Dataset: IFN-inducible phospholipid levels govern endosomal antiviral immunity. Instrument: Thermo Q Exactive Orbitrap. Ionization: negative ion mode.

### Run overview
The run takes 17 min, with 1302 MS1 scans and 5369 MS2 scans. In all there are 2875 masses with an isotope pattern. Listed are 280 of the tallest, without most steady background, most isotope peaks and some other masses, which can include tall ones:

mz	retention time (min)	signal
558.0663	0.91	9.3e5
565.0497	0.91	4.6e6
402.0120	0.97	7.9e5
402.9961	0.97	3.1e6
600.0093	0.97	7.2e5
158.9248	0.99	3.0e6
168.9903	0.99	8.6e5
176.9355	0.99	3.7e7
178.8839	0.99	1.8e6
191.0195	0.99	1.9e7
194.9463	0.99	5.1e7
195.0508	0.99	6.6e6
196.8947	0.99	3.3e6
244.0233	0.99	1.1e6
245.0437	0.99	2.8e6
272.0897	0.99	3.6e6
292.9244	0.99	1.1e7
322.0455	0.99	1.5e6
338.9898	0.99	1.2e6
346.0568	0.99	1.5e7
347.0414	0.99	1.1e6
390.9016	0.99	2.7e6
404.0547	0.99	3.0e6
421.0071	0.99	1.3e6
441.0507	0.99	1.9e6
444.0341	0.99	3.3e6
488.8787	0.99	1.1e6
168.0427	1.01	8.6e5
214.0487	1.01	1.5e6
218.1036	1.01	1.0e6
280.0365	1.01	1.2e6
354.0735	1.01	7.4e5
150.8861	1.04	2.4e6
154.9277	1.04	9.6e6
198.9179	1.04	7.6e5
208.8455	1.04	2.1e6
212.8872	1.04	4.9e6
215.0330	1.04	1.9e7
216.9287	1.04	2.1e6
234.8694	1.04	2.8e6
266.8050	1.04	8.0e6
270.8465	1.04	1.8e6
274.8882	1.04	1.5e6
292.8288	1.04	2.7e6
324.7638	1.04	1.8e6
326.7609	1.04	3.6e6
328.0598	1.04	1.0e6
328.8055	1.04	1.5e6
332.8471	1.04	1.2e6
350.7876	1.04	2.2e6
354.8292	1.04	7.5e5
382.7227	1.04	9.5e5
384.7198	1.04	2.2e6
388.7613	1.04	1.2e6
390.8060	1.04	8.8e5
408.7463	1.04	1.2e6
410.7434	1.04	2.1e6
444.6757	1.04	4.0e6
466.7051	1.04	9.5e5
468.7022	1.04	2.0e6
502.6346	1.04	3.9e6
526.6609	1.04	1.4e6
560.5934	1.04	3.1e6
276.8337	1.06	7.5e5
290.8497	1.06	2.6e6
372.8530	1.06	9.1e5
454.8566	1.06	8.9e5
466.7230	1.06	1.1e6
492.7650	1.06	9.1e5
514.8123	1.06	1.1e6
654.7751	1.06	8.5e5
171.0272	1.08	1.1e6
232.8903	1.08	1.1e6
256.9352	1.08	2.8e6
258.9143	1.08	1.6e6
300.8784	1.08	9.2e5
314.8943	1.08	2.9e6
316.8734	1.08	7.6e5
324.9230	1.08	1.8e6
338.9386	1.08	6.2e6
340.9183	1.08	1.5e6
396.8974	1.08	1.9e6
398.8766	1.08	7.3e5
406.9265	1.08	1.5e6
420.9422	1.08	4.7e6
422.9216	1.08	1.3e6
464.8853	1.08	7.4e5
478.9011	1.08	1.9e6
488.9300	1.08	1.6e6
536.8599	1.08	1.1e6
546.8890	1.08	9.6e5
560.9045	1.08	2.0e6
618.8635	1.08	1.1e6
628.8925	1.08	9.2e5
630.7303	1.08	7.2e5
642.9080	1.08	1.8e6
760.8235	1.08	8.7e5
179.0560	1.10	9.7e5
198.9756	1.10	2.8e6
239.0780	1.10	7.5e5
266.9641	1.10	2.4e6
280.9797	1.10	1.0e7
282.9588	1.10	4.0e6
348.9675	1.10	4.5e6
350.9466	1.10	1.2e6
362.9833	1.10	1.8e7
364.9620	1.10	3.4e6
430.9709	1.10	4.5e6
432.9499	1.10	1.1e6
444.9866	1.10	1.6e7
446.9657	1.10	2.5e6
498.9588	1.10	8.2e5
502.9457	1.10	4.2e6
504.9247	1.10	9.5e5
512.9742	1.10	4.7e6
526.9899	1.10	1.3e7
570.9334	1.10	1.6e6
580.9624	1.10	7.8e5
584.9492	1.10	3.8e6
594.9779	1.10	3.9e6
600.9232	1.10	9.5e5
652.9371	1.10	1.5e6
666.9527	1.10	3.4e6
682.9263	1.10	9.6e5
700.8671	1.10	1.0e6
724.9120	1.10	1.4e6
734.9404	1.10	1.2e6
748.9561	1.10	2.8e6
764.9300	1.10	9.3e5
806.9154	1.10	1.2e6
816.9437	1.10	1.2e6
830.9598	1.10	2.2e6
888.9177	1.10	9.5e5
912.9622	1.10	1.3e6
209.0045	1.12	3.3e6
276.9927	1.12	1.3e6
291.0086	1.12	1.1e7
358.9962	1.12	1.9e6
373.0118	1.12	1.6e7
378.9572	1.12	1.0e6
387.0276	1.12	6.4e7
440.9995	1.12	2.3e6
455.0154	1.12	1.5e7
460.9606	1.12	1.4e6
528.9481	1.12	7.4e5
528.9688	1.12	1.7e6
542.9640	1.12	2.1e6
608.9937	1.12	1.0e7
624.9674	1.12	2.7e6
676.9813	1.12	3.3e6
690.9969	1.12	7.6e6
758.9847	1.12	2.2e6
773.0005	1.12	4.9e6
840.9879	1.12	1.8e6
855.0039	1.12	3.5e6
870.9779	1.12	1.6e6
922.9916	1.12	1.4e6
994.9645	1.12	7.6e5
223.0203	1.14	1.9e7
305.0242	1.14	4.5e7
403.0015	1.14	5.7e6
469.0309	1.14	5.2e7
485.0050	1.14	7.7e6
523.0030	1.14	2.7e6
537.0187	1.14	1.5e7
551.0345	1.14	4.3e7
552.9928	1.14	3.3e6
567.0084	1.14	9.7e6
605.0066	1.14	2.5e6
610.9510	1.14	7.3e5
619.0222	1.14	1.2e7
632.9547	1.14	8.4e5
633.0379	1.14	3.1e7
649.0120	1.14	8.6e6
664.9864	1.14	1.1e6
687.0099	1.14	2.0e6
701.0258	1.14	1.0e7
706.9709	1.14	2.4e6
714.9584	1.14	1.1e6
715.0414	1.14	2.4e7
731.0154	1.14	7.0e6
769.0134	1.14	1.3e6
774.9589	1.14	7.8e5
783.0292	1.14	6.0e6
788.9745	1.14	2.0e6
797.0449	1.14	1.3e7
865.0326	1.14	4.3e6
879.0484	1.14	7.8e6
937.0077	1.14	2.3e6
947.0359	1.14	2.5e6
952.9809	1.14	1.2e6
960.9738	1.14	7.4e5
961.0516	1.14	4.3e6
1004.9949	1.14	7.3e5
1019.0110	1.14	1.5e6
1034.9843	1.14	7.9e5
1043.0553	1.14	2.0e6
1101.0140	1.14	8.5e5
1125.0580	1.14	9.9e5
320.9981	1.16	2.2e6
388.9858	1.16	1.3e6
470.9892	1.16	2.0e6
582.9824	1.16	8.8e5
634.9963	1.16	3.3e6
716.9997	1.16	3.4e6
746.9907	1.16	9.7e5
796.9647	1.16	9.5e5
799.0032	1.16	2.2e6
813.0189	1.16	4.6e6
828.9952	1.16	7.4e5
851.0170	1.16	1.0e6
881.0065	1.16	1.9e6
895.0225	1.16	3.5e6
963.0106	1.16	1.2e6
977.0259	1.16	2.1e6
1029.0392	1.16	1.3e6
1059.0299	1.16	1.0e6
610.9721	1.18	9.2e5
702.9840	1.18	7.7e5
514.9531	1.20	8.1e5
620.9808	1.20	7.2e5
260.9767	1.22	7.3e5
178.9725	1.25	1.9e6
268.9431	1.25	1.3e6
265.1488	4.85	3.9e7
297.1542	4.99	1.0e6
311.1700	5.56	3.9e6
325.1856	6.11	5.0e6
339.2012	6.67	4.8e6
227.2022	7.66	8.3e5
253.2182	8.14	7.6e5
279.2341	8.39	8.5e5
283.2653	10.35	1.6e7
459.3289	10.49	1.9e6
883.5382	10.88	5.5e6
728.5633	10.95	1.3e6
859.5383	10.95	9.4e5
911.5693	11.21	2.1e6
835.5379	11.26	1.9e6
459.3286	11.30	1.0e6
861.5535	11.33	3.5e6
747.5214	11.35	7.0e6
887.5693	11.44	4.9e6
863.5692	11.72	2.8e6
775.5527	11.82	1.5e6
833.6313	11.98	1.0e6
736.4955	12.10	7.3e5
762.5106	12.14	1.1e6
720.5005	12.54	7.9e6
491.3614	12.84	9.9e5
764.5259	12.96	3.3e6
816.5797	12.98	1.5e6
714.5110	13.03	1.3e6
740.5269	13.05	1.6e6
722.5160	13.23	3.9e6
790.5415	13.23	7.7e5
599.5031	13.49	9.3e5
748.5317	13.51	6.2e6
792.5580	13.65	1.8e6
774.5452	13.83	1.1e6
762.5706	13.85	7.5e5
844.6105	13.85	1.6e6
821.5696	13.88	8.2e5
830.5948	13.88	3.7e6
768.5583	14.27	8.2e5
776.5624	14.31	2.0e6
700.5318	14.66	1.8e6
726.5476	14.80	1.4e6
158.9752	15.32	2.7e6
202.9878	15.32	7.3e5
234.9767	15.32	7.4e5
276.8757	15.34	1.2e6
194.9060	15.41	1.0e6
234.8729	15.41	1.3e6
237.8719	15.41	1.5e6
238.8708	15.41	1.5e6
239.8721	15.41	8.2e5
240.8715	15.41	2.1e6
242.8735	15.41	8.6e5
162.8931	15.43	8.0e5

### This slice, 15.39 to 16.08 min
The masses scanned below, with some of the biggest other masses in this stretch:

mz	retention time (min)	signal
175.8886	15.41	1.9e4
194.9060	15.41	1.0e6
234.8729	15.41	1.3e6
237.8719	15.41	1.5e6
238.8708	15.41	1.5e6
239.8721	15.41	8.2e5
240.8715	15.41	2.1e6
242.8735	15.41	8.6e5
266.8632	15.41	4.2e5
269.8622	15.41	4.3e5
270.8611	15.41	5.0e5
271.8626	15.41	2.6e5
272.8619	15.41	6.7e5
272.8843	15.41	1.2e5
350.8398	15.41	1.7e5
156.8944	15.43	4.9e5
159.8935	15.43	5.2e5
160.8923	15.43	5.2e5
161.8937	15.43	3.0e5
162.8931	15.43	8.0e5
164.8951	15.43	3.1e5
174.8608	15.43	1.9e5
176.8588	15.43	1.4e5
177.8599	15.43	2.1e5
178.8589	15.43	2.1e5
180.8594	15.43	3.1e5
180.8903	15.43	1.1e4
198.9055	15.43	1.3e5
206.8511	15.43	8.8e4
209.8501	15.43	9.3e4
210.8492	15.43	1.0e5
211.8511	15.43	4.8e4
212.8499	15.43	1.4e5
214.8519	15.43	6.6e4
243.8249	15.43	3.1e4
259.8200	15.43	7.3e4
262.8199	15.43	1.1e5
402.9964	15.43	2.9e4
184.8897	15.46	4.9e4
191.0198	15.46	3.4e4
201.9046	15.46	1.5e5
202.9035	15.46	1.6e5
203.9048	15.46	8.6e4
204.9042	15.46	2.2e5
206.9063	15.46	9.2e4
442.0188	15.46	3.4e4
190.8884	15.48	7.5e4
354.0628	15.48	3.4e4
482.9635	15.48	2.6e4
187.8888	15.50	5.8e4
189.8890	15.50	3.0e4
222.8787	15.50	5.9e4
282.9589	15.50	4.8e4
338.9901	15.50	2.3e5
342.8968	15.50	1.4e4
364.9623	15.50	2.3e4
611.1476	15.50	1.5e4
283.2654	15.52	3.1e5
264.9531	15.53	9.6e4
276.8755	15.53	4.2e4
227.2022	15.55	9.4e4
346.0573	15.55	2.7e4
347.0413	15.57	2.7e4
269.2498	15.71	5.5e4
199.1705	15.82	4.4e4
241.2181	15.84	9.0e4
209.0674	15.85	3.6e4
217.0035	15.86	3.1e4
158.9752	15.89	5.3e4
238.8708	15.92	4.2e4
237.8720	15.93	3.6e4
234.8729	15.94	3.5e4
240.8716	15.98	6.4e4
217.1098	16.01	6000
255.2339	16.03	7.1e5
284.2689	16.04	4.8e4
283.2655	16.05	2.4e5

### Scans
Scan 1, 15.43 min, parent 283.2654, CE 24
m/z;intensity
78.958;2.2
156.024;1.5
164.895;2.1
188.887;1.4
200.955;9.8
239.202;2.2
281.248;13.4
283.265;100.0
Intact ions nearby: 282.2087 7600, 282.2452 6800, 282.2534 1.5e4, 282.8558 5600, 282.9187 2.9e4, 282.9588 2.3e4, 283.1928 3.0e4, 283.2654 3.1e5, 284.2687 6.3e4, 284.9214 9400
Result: Tentative composition C18H35O2-.

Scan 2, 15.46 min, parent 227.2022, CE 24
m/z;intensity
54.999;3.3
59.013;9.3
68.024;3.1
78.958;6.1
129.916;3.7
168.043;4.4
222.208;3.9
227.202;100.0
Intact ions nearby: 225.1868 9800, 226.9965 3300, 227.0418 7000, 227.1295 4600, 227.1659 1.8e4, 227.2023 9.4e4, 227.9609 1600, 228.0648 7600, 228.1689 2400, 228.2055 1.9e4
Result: The ion is C14H27O2-. This scan alone may not settle the call.

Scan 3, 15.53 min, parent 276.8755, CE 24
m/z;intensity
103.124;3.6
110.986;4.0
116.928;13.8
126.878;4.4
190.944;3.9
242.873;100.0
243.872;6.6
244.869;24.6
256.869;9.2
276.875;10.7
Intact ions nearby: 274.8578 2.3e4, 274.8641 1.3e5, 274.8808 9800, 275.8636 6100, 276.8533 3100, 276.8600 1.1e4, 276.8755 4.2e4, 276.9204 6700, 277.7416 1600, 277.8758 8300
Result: Likely inorganic or metal-containing ion. Estimated probability 0.80.

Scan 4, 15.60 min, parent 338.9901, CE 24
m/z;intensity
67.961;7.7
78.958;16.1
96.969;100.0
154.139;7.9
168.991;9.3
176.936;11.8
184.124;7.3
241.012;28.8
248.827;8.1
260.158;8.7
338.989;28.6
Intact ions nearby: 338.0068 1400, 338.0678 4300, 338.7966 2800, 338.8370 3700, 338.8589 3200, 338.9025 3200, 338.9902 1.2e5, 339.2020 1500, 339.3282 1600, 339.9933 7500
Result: Tentative composition C6H13O12P2-. This scan alone may not settle the call.

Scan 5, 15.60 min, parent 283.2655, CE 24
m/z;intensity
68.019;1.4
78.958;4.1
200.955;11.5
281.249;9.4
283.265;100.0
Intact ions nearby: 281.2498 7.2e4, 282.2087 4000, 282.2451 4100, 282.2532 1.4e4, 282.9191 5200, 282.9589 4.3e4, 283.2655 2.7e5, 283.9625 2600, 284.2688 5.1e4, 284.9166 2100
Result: Tentative composition C18H35O2-.

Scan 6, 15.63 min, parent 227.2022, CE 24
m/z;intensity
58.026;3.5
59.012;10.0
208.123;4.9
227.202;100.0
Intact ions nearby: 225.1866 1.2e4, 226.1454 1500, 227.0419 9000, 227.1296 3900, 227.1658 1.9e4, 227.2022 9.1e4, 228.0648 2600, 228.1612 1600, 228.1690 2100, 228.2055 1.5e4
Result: The ion is C14H27O2-. This scan alone may not settle the call.

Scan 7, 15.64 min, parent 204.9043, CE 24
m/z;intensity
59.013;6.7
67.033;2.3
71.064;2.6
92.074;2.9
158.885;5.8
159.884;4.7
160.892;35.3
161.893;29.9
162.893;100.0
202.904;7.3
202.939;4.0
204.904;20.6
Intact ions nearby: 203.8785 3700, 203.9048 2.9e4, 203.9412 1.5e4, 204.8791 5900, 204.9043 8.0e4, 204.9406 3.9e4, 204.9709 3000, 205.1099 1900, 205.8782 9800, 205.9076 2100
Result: Likely inorganic or metal-containing ion. Estimated probability 0.80.

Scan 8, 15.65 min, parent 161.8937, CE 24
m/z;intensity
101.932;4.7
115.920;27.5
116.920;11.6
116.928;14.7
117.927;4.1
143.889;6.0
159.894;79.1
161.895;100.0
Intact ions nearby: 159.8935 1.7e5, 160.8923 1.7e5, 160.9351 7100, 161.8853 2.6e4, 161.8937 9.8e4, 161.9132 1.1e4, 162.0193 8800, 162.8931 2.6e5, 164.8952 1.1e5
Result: Likely inorganic or metal-containing ion. Estimated probability 0.80.

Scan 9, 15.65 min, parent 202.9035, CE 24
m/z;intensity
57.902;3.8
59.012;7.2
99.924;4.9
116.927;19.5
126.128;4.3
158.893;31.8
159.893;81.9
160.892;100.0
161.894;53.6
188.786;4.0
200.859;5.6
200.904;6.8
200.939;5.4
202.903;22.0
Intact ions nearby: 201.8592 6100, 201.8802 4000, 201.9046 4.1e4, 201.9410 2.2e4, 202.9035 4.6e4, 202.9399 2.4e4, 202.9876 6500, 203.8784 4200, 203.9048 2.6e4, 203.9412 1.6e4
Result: Likely inorganic or metal-containing ion. Estimated probability 0.80.

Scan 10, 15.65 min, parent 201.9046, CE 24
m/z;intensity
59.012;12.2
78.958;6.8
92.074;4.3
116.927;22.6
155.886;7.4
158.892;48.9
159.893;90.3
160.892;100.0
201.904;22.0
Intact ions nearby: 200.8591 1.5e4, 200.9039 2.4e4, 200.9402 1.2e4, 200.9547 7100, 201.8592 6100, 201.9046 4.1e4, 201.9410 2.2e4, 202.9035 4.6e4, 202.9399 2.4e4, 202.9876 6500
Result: Likely inorganic or metal-containing ion. Estimated probability 0.80. The spectrum may be mixed.

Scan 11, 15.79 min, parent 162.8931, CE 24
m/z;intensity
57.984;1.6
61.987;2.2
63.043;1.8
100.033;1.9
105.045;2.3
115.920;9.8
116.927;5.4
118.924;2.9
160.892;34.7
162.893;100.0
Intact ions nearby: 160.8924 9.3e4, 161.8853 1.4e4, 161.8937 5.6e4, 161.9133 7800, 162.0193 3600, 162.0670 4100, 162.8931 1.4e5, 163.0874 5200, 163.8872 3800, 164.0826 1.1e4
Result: Likely inorganic or metal-containing ion. Estimated probability 0.80.

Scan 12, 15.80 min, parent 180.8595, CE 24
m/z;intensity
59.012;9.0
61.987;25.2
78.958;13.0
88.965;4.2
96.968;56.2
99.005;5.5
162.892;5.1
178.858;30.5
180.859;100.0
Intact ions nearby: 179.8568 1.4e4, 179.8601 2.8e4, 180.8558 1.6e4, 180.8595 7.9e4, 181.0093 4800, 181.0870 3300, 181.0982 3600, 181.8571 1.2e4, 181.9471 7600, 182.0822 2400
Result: Likely inorganic or metal-containing ion. Estimated probability 0.80.

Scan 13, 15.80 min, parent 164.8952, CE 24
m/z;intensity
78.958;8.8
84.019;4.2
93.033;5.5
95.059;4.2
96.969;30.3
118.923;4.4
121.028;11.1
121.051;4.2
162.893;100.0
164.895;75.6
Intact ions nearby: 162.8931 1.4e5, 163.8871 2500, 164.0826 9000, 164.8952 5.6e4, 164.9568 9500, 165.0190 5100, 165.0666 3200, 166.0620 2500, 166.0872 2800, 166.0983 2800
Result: Likely inorganic or metal-containing ion. Estimated probability 0.80.

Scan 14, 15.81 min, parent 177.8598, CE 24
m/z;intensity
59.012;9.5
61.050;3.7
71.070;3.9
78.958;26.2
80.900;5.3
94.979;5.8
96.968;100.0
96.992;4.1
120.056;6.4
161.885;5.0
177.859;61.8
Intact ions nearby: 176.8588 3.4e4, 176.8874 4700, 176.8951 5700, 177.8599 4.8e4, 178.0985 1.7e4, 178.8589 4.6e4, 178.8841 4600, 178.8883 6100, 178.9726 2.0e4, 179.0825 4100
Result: Likely inorganic or metal-containing ion. Estimated probability 0.80.

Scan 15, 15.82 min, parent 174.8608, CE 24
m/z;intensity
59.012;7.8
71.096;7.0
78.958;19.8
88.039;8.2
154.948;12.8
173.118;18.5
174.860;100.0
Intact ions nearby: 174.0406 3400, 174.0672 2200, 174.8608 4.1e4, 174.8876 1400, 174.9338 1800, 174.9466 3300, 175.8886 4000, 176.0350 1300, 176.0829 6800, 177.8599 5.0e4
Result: Likely inorganic or metal-containing ion. Estimated probability 0.80.

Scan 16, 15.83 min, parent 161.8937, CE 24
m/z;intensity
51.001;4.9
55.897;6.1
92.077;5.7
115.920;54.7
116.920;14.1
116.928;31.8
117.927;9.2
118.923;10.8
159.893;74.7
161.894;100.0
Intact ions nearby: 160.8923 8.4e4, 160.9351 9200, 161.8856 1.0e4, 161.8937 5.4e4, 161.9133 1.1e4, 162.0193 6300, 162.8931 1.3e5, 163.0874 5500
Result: Likely inorganic or metal-containing ion. Estimated probability 0.80.

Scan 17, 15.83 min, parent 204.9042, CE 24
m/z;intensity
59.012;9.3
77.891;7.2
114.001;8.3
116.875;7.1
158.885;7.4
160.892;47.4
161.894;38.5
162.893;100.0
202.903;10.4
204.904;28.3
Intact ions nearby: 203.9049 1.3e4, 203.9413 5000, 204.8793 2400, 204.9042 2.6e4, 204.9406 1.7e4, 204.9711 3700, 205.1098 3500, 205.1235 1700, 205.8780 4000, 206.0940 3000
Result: Likely inorganic or metal-containing ion. Estimated probability 0.80. The spectrum may be mixed.

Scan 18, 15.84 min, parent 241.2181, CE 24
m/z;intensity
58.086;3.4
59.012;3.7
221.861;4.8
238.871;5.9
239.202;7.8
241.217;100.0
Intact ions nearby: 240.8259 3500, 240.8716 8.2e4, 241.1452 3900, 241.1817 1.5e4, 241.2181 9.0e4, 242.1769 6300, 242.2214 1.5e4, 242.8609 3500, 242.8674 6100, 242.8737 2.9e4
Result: Tentative composition C15H29O2-. The spectrum may be mixed.

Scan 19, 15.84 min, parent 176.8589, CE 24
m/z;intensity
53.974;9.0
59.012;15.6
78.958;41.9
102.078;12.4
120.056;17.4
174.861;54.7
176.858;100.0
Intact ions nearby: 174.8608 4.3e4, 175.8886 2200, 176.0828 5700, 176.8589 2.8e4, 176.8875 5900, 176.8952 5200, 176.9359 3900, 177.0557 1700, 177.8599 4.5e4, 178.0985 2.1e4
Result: Likely inorganic or metal-containing ion. Estimated probability 0.80.

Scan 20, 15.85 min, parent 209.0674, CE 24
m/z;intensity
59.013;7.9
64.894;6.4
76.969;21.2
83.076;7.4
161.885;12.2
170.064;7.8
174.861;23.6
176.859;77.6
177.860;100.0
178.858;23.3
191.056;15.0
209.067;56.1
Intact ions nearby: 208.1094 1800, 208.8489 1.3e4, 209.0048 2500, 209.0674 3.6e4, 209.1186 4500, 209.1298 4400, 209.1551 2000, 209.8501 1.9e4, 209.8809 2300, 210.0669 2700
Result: Likely inorganic or metal-containing ion. Estimated probability 0.80. The spectrum may be mixed.

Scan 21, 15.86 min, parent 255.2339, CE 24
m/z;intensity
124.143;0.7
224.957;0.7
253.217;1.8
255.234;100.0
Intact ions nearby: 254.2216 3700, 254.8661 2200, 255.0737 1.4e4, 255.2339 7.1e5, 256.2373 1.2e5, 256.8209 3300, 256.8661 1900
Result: The ion is C16H31O2-.

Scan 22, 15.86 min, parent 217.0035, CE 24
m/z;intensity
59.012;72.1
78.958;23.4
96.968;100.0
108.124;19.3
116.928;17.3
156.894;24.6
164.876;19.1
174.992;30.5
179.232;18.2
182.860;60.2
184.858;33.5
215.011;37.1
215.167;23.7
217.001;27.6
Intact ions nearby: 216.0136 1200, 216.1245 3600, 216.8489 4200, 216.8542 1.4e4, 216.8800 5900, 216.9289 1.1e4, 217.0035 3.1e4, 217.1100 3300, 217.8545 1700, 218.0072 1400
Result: Likely inorganic or metal-containing ion. Estimated probability 0.80. The spectrum may be mixed.

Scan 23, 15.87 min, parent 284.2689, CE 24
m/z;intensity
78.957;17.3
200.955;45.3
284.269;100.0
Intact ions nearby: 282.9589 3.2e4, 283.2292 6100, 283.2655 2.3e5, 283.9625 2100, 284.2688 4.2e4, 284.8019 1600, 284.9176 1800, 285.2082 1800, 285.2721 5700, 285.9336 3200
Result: The ion is C18H35O2-. The selected precursor is its M+1 isotope peak.

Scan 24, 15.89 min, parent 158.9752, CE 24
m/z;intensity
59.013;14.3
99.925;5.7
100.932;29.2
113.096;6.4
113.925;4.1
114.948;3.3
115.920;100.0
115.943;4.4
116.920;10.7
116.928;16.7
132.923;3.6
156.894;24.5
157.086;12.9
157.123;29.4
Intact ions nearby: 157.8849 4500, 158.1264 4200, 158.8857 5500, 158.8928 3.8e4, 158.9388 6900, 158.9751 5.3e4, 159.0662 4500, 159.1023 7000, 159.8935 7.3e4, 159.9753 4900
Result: Likely inorganic or metal-containing ion. Estimated probability 0.80. The spectrum may be mixed.

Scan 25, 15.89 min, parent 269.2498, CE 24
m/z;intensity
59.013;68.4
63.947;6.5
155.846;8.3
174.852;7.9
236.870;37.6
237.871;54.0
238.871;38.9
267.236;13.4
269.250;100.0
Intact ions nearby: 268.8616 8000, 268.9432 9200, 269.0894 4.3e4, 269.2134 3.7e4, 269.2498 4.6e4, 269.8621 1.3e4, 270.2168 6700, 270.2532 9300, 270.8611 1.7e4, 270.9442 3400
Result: Ion C17H33O2-, likely [M-H]- of C17H34O2; structure open. The spectrum may be mixed.

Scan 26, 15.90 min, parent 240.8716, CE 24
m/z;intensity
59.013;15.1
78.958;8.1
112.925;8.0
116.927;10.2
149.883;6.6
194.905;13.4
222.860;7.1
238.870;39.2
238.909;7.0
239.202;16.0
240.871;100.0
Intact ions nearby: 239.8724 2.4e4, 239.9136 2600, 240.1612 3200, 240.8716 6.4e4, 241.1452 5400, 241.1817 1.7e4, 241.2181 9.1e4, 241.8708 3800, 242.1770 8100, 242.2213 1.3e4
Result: Likely inorganic or metal-containing ion. Estimated probability 0.80. The spectrum may be mixed.

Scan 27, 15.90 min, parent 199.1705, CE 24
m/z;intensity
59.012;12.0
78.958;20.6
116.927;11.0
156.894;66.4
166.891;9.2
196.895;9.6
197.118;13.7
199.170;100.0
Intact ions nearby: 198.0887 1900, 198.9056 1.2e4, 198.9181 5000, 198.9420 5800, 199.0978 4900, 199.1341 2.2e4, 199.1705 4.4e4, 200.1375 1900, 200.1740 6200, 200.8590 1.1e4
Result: Likely inorganic or metal-containing ion. This scan alone may not settle the call. Estimated probability 0.78. The spectrum may be mixed.

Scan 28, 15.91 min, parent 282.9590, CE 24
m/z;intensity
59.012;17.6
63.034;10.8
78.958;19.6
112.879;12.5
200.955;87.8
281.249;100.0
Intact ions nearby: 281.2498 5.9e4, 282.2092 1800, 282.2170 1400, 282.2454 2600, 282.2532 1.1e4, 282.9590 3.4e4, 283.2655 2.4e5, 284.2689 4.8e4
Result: Likely inorganic or metal-containing ion. This scan alone may not settle the call. Estimated probability 0.78. The spectrum may be mixed.

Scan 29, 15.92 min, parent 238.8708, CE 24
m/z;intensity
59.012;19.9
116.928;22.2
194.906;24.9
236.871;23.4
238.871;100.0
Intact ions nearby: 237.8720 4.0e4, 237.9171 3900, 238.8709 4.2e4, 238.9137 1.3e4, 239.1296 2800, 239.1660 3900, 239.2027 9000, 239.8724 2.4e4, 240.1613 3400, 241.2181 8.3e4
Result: Likely inorganic or metal-containing ion. Estimated probability 0.80.

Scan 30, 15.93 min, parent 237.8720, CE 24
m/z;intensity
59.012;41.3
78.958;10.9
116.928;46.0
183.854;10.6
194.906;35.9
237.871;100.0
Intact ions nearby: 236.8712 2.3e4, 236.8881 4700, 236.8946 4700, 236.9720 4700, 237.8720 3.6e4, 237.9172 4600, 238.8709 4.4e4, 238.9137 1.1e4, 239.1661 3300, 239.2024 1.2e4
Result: Likely inorganic or metal-containing ion. Estimated probability 0.80.

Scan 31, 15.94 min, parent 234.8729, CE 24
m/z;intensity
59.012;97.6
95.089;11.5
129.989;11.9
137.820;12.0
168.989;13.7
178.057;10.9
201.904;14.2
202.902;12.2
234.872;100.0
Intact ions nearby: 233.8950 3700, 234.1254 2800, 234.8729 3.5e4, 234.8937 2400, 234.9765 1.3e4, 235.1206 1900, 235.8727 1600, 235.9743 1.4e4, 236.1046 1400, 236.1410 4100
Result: Likely inorganic or metal-containing ion. This scan alone may not settle the call. Estimated probability 0.78.

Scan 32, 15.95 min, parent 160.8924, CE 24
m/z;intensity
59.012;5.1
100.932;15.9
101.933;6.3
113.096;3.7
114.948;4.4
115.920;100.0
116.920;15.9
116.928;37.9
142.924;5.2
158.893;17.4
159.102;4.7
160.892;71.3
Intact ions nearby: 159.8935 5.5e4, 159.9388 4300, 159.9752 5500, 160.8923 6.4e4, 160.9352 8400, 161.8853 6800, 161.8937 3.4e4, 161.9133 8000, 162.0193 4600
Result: Likely inorganic or metal-containing ion. Estimated probability 0.80.

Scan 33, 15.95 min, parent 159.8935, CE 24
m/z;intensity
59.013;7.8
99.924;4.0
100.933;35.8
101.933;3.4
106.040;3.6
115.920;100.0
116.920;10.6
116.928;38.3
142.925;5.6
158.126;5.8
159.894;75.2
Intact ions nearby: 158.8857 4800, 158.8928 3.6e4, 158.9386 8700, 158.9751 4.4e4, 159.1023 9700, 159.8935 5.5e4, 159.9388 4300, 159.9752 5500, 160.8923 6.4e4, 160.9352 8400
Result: Likely inorganic or metal-containing ion. Estimated probability 0.80.

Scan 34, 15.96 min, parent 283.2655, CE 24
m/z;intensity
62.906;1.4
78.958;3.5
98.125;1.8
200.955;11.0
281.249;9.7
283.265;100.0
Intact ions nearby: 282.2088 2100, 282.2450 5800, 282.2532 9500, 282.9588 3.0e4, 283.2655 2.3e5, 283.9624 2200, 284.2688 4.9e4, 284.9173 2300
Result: Ion C18H35O2-, likely [M-H]- of C18H36O2; structure open.

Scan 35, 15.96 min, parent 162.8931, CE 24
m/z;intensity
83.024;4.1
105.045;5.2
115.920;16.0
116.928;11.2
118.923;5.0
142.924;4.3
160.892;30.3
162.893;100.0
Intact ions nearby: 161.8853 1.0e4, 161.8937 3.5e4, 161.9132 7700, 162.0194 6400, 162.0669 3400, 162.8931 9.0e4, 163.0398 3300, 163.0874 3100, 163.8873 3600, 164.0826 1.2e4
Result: Likely inorganic or metal-containing ion. Estimated probability 0.80.

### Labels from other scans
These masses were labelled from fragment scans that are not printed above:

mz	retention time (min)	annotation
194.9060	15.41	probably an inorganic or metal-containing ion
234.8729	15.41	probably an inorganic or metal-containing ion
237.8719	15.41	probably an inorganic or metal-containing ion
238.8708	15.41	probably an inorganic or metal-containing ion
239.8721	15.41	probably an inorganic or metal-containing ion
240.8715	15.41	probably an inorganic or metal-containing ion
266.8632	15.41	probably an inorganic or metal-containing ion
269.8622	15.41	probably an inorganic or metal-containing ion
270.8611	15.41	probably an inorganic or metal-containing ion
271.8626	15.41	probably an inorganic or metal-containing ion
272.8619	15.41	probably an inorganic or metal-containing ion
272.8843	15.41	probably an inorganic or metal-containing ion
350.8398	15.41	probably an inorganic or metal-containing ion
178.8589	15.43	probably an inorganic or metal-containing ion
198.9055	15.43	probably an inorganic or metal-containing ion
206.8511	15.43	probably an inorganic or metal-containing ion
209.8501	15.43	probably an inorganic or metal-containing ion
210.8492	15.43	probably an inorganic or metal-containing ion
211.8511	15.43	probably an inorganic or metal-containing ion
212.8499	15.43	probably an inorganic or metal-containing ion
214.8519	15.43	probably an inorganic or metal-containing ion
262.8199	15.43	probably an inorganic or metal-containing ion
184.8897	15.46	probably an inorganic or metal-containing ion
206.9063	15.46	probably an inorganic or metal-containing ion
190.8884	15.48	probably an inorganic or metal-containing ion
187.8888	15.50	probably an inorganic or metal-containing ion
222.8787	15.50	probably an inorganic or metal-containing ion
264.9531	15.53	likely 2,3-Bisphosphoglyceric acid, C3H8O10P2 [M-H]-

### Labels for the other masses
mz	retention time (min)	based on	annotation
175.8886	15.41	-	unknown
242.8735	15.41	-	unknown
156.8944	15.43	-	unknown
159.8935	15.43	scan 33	probably an inorganic or metal-containing ion
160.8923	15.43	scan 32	probably an inorganic or metal-containing ion
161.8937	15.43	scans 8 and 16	probably an inorganic or metal-containing ion
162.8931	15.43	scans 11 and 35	probably an inorganic or metal-containing ion
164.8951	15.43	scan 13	probably an inorganic or metal-containing ion
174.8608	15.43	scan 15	probably an inorganic or metal-containing ion
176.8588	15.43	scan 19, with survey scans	probably an isotope peak of 174.8608
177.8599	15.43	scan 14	probably an inorganic or metal-containing ion
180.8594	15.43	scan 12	probably an inorganic or metal-containing ion
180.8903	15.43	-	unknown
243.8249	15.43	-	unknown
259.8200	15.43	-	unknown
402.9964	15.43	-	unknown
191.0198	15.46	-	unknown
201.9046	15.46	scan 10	probably an inorganic or metal-containing ion
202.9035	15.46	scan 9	probably an inorganic or metal-containing ion
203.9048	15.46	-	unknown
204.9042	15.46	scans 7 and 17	probably an inorganic or metal-containing ion
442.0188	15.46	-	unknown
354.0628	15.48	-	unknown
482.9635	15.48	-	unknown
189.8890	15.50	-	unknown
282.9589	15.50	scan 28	probably an inorganic or metal-containing ion
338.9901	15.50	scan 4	tentatively C6H13O12P2-
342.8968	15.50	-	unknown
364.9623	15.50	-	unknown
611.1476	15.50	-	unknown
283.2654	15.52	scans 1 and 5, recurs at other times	tentatively C18H35O2- (perhaps background, or a peak's tail)
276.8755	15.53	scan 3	probably an inorganic or metal-containing ion
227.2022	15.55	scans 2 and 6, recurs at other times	probably C14H27O2- (perhaps background, or a peak's tail)
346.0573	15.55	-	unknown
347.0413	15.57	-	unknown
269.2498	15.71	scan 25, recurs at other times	probably C17H34O2 [M-H]- (the spectrum may be mixed) (perhaps background, or a peak's tail)
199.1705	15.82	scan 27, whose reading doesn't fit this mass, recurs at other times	unknown (perhaps background, or a peak's tail)
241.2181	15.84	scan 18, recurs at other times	tentatively C15H29O2- (the spectrum may be mixed) (perhaps background, or a peak's tail)
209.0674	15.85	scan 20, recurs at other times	probably an inorganic or metal-containing ion (perhaps background, or a peak's tail)
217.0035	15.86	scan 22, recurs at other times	probably an inorganic or metal-containing ion (perhaps background, or a peak's tail)
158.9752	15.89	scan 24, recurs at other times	probably an inorganic or metal-containing ion (perhaps background, or a peak's tail)
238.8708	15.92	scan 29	probably an inorganic or metal-containing ion
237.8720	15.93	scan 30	probably an inorganic or metal-containing ion
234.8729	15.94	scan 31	probably an inorganic or metal-containing ion
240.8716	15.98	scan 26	probably an inorganic or metal-containing ion
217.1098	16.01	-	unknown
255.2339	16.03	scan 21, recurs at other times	probably C16H31O2- (perhaps background, or a peak's tail)
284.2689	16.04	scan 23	perhaps an isotope peak of C18H35O2-
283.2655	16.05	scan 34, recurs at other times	probably C18H36O2 [M-H]- (perhaps background, or a peak's tail)